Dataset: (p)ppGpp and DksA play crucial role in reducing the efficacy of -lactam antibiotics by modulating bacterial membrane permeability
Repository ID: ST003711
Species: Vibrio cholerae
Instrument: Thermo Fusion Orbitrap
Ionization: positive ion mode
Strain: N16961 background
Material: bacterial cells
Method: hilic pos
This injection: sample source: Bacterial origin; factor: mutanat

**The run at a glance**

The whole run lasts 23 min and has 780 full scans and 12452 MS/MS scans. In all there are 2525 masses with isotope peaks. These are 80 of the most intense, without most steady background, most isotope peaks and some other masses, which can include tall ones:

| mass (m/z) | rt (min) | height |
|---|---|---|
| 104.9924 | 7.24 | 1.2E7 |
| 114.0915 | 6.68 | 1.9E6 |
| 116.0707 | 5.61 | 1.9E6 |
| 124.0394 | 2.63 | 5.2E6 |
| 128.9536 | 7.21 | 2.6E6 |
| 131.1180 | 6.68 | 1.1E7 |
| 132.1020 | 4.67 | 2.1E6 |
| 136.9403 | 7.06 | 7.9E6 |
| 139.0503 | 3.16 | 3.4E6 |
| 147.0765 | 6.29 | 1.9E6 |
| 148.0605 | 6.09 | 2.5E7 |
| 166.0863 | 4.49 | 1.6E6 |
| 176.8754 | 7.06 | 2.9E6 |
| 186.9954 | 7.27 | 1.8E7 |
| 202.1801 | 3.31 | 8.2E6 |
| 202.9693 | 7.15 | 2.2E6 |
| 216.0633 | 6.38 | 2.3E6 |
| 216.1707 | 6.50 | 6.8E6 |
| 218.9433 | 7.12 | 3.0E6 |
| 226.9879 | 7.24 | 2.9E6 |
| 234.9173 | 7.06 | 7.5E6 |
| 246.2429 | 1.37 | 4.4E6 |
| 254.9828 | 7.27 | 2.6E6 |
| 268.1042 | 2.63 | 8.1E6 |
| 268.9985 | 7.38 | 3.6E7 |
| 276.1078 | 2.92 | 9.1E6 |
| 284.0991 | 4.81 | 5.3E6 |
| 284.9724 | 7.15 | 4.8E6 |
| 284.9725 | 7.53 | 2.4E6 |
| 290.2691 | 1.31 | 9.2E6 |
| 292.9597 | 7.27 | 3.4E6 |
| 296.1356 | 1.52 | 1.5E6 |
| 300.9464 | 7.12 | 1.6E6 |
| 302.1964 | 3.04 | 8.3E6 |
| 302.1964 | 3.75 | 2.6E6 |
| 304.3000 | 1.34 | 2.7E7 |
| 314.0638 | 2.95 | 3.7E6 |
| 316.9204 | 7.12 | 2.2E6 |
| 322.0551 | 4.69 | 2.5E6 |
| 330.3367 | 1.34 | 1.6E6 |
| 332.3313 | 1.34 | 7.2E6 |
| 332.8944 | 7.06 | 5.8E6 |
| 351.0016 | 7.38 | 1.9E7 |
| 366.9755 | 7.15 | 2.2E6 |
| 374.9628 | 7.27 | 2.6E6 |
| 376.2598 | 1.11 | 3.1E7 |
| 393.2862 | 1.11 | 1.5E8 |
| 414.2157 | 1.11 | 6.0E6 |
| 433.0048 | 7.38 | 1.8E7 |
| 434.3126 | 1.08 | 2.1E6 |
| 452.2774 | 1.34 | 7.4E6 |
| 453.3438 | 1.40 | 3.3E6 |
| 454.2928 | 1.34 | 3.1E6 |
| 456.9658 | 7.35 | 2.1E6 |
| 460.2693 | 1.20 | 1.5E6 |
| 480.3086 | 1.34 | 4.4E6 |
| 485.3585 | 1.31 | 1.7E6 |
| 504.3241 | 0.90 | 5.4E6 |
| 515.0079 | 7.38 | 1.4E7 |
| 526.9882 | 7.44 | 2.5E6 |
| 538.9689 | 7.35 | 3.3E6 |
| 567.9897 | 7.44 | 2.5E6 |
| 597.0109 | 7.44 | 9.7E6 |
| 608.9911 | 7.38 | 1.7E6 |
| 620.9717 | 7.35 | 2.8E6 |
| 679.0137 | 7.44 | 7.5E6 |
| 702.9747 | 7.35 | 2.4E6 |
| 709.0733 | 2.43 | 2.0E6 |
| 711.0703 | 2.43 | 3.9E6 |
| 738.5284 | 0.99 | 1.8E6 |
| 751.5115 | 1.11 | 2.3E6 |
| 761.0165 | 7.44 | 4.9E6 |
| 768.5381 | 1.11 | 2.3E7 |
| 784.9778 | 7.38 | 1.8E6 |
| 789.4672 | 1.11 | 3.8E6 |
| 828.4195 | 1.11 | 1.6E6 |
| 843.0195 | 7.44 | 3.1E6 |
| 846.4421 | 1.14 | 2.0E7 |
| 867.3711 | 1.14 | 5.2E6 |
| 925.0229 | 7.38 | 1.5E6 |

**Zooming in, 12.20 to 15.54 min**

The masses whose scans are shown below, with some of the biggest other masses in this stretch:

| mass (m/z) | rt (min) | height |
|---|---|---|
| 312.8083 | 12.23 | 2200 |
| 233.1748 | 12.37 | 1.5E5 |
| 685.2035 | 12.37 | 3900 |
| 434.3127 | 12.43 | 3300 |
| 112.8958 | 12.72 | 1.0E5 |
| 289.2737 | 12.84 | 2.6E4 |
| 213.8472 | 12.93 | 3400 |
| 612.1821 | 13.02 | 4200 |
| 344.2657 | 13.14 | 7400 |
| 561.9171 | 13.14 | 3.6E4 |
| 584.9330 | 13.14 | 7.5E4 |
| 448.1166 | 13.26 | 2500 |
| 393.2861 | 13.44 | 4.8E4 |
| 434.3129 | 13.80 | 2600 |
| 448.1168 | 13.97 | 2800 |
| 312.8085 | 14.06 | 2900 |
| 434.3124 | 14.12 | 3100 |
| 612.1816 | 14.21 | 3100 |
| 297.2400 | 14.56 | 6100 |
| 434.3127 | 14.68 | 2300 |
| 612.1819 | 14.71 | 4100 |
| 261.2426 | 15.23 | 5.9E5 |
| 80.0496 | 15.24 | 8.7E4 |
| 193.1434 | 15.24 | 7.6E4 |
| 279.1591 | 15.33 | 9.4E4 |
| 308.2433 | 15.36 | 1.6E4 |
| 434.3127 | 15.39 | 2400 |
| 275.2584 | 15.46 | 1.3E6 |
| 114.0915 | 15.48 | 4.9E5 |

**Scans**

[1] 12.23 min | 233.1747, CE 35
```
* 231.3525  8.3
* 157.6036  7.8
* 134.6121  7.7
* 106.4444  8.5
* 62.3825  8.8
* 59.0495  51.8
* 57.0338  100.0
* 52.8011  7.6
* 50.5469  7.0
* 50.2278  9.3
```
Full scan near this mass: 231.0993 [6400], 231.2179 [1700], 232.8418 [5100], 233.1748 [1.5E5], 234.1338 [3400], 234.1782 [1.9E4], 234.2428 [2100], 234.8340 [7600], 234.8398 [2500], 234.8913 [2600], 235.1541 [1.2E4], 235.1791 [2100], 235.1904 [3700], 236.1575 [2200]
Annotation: Composition C12H25O4+; not identified further. (p = 0.99).
Assigned peaks: 59.0495 C3H7O+ (loss of C9H18O3); 57.0338 C3H5O+ (loss of C9H20O3)

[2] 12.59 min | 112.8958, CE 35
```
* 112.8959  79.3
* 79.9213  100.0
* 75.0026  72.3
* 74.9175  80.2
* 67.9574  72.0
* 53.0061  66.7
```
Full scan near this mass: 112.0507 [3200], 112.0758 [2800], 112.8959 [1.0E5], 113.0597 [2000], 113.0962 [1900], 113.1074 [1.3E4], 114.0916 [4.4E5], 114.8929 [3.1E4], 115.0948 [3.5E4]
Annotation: Reads as inorganic or metal-containing ion. (p = 0.65)

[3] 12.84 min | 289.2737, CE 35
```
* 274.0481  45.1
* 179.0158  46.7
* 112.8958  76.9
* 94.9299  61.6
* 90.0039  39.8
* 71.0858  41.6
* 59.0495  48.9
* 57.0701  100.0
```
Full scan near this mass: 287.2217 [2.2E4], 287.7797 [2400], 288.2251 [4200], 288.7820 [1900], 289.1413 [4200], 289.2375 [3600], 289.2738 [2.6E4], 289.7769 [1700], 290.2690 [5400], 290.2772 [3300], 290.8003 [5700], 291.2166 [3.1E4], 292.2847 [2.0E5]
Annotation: Tentative composition C17H37O3+. This scan alone may not settle the call. Much of the strong signal is not assigned to this ion.

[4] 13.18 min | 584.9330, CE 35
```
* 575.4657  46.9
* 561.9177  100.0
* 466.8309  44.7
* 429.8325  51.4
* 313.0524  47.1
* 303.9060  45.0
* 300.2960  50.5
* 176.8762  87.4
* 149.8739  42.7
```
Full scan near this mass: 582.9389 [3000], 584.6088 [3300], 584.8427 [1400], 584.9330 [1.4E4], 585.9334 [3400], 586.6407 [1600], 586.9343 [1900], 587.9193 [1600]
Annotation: Reads as inorganic or metal-containing ion. (p = 0.65)

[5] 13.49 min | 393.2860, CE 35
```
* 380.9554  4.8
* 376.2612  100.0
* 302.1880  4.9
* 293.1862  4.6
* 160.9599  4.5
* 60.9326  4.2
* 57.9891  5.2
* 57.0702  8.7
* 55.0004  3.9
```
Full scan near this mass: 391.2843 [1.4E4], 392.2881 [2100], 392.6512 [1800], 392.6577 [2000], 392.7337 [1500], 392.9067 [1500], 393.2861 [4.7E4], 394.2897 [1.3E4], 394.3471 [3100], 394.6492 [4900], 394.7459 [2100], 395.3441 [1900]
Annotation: C21H37N4O3+; most likely C21H33N3O3 as [M+NH4]+. No structure assigned. (p = 0.75). Class: Benzene and substituted derivatives.
Candidates for C21H33N3O3 [M+NH4]+, with the chance of each: CC(C)(C)C(=O)Nc1cc(NC(=O)C(C)(C)C)cc(NC(=O)C(C)(C)C)c1 35%; other 65%
Assigned peaks: 376.2612 C21H34N3O3+ (loss of NH3); 293.1862 C16H25N2O3+ (loss of C5H12N2); 57.0702 C4H9+

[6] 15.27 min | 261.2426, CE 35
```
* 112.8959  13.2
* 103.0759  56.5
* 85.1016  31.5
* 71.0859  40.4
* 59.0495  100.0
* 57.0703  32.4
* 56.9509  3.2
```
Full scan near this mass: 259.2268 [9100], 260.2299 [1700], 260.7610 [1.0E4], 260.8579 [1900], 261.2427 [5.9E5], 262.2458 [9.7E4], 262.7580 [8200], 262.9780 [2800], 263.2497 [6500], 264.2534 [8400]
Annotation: C15H33O3+; most likely C15H32O3 as [M+H]+. No structure assigned. (p = 0.97). Class: Organooxygen compounds.
Candidates for C15H32O3 [M+H]+, with the chance of each: 1-[2-(2-methoxyethoxy)ethoxy]decane, CCCCCCCCCCOCCOCCOC 45%; other 55%
Assigned peaks: 103.0759 C5H11O2+ (loss of C10H22O); 85.1016 C6H13+ (loss of C9H20O3); 71.0859 C5H11+ (loss of C10H22O3); 59.0495 C3H7O+; 57.0703 C4H9+

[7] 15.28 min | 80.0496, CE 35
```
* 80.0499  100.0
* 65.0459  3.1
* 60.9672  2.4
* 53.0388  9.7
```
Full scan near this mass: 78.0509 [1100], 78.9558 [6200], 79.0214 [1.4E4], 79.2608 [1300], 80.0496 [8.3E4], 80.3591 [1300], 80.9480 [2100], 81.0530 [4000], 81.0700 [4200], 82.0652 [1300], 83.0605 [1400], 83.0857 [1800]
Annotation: Composition C5H6N+; not identified further. (p = 1.00).
Assigned peaks: 80.0499 C5H6N+ (precursor); 53.0388 C4H5+ (loss of HCN)

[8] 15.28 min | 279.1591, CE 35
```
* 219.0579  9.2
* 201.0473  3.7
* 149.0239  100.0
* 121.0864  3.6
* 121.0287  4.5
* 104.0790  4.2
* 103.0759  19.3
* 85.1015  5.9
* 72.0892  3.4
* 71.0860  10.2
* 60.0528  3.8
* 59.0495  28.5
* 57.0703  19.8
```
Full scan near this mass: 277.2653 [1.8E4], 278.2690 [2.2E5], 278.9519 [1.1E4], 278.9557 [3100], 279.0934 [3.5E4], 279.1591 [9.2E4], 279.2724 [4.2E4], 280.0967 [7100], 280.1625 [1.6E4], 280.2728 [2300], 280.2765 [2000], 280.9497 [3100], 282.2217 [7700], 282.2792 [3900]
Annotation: Composition C16H23O4+; not identified further. (p = 1.00). Class: Benzene and substituted derivatives.
Assigned peaks: 149.0239 C8H5O3+ (loss of C8H18O); 121.0287 C7H5O2+ (loss of C9H18O2); 103.0759 C5H11O2+ (loss of C11H12O2); 85.1015 C6H13+ (loss of C10H10O4); 71.0860 C5H11+; 59.0495 C3H7O+; 57.0703 C4H9+

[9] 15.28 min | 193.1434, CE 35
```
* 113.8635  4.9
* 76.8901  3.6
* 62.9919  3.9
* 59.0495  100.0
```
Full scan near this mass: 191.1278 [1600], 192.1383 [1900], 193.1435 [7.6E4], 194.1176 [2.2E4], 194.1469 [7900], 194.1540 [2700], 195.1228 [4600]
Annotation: Composition C9H21O4+; not identified further. (p = 0.92).
Assigned peaks: 59.0495 C3H7O+ (loss of C6H14O3)

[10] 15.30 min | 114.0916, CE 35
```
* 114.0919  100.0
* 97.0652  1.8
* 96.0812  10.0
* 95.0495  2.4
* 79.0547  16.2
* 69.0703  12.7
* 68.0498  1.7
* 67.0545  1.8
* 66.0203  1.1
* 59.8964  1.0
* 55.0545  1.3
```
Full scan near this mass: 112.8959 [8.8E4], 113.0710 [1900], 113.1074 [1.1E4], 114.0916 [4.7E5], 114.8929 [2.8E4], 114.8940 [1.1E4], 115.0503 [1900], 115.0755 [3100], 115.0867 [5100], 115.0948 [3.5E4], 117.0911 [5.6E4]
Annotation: Composition C6H12NO+; not identified further. (p = 1.00).
Assigned peaks: 114.0919 C6H12NO+ (precursor); 97.0652 C6H9O+ (loss of NH3); 96.0812 C6H10N+ (loss of H2O); 79.0547 C6H7+ (loss of H2O + NH3); 69.0703 C5H9+ (loss of CH3NO); 68.0498 C4H6N+ (loss of C2H6O); 67.0545 C5H7+ (loss of CH5NO); 55.0545 C4H7+ (loss of C2H5NO)

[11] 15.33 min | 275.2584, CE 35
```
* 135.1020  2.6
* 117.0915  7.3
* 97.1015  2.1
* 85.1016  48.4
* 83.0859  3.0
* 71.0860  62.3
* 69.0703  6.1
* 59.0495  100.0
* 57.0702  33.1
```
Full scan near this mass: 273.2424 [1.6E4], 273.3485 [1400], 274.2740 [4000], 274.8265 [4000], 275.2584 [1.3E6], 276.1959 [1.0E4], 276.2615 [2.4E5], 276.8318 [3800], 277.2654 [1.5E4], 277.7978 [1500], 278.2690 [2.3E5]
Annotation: C16H35O3+; most likely C16H34O3 as [M+H]+. No structure assigned. (p = 0.99).
Candidates for C16H34O3 [M+H]+, with the chance of each: 1-(1-decoxypropan-2-yloxy)propan-2-ol, CCCCCCCCCCOCC(C)OCC(C)O 11%; CC(C)CCCC(C)CCOCC(C)OCC(C)O (in silico) 8%; other 81%
Assigned peaks: 117.0915 C6H13O2+ (loss of C10H22O); 85.1016 C6H13+ (loss of C10H22O3); 71.0860 C5H11+; 69.0703 C5H9+; 59.0495 C3H7O+; 57.0702 C4H9+

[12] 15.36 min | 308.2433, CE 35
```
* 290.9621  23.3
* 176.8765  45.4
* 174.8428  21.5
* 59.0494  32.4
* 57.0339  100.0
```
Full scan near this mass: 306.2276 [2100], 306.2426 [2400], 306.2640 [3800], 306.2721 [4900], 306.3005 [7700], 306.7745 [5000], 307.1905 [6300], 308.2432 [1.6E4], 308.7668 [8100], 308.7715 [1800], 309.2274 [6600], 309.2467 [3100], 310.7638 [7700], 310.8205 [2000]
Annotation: Composition C15H34NO5+; not identified further. Another ion of the same compound would help confirm this. (p = 0.94).
Assigned peaks: 59.0494 C3H7O+; 57.0339 C3H5O+

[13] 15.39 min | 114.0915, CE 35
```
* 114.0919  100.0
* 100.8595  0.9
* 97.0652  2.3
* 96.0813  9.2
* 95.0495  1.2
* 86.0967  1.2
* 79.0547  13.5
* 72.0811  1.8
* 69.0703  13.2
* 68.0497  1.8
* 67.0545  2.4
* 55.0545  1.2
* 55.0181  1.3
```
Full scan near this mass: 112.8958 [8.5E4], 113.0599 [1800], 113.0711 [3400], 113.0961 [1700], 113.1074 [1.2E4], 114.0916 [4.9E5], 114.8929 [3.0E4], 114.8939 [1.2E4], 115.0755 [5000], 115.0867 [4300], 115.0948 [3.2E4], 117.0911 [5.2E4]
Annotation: Composition C6H12NO+; not identified further. (p = 1.00).
Assigned peaks: 114.0919 C6H12NO+ (precursor); 97.0652 C6H9O+ (loss of NH3); 96.0813 C6H10N+ (loss of H2O); 86.0967 C5H12N+ (loss of CO); 79.0547 C6H7+ (loss of H2O + NH3); 72.0811 C4H10N+ (loss of C2H2O); 69.0703 C5H9+ (loss of CH3NO); 68.0497 C4H6N+ (loss of C2H6O); 67.0545 C5H7+ (loss of CH5NO); 55.0545 C4H7+ (loss of C2H5NO); 55.0181 C3H3O+ (loss of C3H9N)

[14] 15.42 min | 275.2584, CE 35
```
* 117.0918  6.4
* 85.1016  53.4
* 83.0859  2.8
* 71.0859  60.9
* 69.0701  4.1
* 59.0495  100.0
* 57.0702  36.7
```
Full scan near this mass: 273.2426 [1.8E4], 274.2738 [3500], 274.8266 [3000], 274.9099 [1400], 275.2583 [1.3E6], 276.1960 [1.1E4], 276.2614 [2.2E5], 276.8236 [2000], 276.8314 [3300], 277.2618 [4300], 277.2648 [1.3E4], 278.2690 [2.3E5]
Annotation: C16H35O3+; most likely C16H34O3 as [M+H]+. No structure assigned. (p = 0.99).
Candidates for C16H34O3 [M+H]+, with the chance of each: 1-(1-decoxypropan-2-yloxy)propan-2-ol, CCCCCCCCCCOCC(C)OCC(C)O 11%; CC(C)CCCC(C)CCOCC(C)OCC(C)O (in silico) 8%; other 81%
Assigned peaks: 117.0918 C6H13O2+ (loss of C10H22O); 85.1016 C6H13+ (loss of C10H22O3); 71.0859 C5H11+; 69.0701 C5H9+; 59.0495 C3H7O+; 57.0702 C4H9+

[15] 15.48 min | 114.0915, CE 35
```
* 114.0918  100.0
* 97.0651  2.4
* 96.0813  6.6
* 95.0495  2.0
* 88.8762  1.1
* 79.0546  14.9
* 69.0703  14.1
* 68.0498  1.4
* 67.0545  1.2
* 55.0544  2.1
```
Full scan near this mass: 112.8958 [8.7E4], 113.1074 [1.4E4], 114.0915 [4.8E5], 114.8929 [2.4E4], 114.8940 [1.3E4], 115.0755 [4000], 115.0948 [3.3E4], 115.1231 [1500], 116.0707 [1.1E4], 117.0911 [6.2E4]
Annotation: Composition C6H12NO+; not identified further. (p = 1.00).
Assigned peaks: 114.0918 C6H12NO+ (precursor); 97.0651 C6H9O+ (loss of NH3); 96.0813 C6H10N+ (loss of H2O); 79.0546 C6H7+ (loss of H2O + NH3); 69.0703 C5H9+ (loss of CH3NO); 68.0498 C4H6N+ (loss of C2H6O); 67.0545 C5H7+ (loss of CH5NO); 55.0544 C4H7+ (loss of C2H5NO)

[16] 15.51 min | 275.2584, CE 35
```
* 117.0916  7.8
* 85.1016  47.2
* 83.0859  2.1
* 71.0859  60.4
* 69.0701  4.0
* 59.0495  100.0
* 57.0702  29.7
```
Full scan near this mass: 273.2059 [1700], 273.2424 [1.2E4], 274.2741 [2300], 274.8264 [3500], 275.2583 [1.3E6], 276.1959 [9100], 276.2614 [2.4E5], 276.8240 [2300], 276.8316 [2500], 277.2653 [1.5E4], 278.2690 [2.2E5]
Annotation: C16H35O3+; most likely C16H34O3 as [M+H]+. No structure assigned. (p = 0.99).
Candidates for C16H34O3 [M+H]+, with the chance of each: 1-(1-decoxypropan-2-yloxy)propan-2-ol, CCCCCCCCCCOCC(C)OCC(C)O 11%; CC(C)CCCC(C)CCOCC(C)OCC(C)O (in silico) 8%; other 81%
Assigned peaks: 117.0916 C6H13O2+ (loss of C10H22O); 85.1016 C6H13+ (loss of C10H22O3); 71.0859 C5H11+; 69.0701 C5H9+; 59.0495 C3H7O+; 57.0702 C4H9+

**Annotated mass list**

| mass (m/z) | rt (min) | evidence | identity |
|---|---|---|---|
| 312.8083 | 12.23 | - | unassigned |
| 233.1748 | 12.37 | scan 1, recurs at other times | C12H25O4+ (perhaps background, or a peak's tail) |
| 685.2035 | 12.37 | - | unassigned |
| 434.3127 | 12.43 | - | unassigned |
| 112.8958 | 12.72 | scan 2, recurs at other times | probably an inorganic or metal-containing ion (perhaps background, or a peak's tail) |
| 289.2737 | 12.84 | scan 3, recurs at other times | tentatively C17H37O3+ (the spectrum may be mixed) (perhaps background, or a peak's tail) |
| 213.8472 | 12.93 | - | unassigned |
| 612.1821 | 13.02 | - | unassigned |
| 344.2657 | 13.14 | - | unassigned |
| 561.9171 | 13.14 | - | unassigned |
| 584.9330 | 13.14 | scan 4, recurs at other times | probably an inorganic or metal-containing ion (perhaps background, or a peak's tail) |
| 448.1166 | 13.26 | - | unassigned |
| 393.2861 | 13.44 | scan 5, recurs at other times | probably C21H33N3O3 [M+NH4]+ (perhaps background, or a peak's tail) |
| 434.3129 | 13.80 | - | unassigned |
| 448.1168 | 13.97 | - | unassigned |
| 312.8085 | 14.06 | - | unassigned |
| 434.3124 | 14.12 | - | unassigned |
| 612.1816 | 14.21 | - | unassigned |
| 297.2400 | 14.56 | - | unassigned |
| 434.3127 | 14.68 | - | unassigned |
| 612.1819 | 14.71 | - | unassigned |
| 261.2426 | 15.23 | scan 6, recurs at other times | probably C15H32O3 [M+H]+ (perhaps background, or a peak's tail) |
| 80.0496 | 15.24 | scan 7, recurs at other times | C5H6N+ (perhaps background, or a peak's tail) |
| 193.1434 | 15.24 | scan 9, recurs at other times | C9H21O4+ (perhaps background, or a peak's tail) |
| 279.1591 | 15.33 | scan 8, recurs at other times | C16H23O4+ (perhaps background, or a peak's tail) |
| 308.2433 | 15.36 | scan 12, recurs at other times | probably C15H34NO5+ (perhaps background, or a peak's tail) |
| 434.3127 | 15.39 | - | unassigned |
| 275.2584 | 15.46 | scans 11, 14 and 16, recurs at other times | probably C16H34O3 [M+H]+ (perhaps background, or a peak's tail) |
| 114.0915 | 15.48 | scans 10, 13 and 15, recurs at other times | C6H12NO+ (perhaps background, or a peak's tail) |